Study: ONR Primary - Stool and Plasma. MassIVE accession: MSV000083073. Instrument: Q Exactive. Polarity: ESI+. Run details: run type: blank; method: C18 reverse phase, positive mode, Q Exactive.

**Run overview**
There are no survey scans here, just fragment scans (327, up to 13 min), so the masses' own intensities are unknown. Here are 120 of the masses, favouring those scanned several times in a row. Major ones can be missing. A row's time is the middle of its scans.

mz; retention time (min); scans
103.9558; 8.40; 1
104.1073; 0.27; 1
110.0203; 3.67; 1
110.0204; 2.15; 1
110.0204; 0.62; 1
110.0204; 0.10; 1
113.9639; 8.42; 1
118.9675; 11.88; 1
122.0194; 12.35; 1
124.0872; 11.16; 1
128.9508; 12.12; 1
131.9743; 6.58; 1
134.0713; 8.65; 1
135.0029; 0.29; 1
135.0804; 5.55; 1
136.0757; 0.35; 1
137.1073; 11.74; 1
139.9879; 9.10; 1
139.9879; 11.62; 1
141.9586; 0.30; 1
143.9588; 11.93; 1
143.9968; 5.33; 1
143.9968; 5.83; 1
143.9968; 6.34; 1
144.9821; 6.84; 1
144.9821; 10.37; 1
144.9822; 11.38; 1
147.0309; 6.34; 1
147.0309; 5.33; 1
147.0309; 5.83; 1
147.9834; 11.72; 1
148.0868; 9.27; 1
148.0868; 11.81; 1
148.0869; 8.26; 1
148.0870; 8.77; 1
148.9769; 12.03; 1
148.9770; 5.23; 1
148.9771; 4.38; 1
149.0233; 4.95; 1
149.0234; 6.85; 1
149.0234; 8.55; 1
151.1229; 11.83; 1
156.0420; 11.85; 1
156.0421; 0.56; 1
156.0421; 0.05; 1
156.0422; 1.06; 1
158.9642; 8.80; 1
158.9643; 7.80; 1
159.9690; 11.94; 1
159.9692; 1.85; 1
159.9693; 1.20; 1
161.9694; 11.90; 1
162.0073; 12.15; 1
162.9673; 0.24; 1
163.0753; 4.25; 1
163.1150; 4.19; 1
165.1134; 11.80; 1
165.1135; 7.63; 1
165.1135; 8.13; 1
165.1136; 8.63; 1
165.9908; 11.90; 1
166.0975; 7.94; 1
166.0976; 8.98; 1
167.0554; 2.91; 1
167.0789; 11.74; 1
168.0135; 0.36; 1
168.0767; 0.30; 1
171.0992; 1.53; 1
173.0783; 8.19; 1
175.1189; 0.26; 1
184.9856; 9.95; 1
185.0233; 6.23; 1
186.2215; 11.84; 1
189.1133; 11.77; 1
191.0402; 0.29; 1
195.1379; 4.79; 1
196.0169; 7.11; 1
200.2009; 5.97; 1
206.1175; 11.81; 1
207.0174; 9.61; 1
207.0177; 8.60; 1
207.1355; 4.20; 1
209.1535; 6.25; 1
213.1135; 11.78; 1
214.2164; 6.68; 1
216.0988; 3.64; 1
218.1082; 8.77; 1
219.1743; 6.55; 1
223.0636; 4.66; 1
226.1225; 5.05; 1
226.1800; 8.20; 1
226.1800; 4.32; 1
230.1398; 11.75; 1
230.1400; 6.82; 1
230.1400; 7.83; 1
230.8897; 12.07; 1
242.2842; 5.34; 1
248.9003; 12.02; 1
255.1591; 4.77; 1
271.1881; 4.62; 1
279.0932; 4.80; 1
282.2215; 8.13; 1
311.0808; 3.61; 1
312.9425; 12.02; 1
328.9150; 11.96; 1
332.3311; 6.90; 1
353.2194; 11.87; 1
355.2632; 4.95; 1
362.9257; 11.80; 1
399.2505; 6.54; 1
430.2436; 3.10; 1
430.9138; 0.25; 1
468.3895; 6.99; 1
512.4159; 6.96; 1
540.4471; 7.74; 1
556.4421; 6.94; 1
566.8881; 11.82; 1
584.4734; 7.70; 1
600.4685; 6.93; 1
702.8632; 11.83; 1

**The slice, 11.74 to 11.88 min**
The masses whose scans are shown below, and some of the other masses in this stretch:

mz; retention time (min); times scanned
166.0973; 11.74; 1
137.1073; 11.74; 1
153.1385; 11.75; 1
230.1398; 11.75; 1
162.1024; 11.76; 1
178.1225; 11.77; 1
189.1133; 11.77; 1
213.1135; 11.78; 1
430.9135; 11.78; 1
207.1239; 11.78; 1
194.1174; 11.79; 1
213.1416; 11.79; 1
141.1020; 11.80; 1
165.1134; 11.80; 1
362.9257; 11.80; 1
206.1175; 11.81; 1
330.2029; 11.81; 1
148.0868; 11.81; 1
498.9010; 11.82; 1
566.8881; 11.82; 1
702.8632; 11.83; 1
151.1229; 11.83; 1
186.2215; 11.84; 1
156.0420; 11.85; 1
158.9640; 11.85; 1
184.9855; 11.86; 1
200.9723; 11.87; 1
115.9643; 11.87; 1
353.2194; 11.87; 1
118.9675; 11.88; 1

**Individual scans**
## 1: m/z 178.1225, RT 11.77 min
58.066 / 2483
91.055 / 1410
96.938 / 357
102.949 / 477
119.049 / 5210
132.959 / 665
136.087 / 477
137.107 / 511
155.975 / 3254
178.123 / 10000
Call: Ion C11H16NO+, likely [M]+ of C11H16NO; structure open.
Assigned peaks: 58.066 = C3H8N+ (loss of C8H8O) | 91.055 = C7H7+ (loss of C4H9NO) | 119.049 = C8H7O+ (loss of C3H9N) | 178.123 = C11H16NO+ (precursor)
Chance of each structure for C11H16NO [M]+: 15% trimethyl(phenacyl)azanium, C[N+](C)(C)CC(=O)c1ccccc1 | 13% (2-formylphenyl)methyl-trimethylazanium, C[N+](C)(C)Cc1ccccc1C=O | 4% (4-formylphenyl)methyl-trimethylazanium, C[N+](C)(C)Cc1ccc(C=O)cc1 | 68% not listed

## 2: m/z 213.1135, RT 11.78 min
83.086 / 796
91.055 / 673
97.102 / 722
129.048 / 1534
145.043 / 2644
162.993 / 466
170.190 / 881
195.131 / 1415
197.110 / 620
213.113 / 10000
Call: Composition C12H13N4+; not identified further. This ion alone may not settle the call.

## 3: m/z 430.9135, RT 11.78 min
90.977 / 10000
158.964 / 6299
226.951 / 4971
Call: Likely salt cluster ion.

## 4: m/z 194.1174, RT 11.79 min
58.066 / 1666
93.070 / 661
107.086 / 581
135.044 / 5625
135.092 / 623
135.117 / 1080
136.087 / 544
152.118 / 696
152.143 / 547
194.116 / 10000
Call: Mass differences fit C3H9N to 135.044. Candidate ion formulas, none certain: C11H16NO2+ 0.78. If right, neutral C11H15NO2, [M+H]+. Under C11H16NO2+: peaks explained: 135.117 C10H15+, 135.044 C8H7O2+, 107.086 C8H11+, 93.070 C7H9+, 58.066 C3H8N+.

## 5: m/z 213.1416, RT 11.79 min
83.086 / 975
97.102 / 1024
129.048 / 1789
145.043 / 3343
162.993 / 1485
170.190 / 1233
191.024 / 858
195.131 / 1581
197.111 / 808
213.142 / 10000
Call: Mass differences fit H2O to 195.131.

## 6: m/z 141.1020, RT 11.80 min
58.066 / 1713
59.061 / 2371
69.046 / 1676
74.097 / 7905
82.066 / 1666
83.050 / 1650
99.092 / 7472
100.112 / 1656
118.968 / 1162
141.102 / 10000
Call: Ion C7H13N2O+, likely [M+H]+ of C7H12N2O; structure open.
Assigned peaks: 58.066 = C3H8N+ (loss of C4H5NO) | 59.061 = C2H7N2+ (loss of C5H6O) | 69.046 = C3H5N2+ (loss of C4H8O) | 74.097 = C4H12N+ (loss of C3HNO) | 82.066 = C5H8N+ (loss of C2H5NO) | 83.050 = C5H7O+ (loss of C2H6N2) | 99.092 = C5H11N2+ (loss of C2H2O) | 141.102 = C7H13N2O+ (precursor)

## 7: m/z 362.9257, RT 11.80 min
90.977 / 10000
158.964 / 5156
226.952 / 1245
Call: Likely salt cluster ion.

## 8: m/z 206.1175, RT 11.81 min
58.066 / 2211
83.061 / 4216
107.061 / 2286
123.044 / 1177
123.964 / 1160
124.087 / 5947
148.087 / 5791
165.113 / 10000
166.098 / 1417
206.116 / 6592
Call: No confident match or formula.

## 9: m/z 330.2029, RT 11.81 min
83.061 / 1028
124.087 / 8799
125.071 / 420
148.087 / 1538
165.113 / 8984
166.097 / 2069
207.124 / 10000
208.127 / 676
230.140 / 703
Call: No annotation.

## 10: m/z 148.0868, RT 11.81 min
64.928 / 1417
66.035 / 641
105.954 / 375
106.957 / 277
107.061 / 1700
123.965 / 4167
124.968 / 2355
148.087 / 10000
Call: Ion formula probably C8H10N3+.

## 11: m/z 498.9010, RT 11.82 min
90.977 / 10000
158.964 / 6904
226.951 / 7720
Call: Likely salt cluster ion.

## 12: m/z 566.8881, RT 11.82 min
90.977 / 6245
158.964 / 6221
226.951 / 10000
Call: Likely salt cluster ion.

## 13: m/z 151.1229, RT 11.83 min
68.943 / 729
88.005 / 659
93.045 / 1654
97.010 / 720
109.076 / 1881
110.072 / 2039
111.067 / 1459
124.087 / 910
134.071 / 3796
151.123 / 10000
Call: Ion formula probably C9H15N2+. This spectrum alone may not be enough to confirm it.

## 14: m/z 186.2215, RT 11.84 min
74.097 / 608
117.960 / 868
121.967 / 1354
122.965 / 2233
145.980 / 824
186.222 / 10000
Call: Ion formula probably C12H28N+.

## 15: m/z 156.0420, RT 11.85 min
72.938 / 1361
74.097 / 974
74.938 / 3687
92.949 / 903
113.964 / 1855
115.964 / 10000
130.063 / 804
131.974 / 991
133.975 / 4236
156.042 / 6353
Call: Likely inorganic or metal-containing ion.

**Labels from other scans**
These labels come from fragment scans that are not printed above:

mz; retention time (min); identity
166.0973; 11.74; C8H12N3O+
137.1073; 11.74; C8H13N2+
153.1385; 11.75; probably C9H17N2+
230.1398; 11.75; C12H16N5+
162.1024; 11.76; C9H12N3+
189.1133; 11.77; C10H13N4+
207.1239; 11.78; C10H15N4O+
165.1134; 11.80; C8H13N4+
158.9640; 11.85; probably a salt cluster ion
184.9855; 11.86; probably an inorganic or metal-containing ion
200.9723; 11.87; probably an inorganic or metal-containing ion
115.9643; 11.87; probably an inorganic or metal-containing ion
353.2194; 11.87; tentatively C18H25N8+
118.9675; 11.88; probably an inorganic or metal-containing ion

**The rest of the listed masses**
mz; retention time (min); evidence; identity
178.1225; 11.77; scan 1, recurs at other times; probably C11H16NO [M]+ (perhaps background, or a peak's tail)
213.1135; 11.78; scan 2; probably C12H13N4+
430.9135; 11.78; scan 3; probably a salt cluster ion
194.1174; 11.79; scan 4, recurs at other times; no label (perhaps background, or a peak's tail)
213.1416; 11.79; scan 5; no label
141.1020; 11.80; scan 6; probably C7H12N2O [M+H]+
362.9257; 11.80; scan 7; probably a salt cluster ion
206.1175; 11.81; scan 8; no label
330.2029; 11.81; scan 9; no label
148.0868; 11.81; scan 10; tentatively C8H10N3+
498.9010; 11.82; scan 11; probably a salt cluster ion
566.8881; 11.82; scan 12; probably a salt cluster ion
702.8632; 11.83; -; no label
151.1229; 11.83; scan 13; tentatively C9H15N2+
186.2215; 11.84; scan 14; tentatively C12H28N+
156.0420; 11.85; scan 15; probably an inorganic or metal-containing ion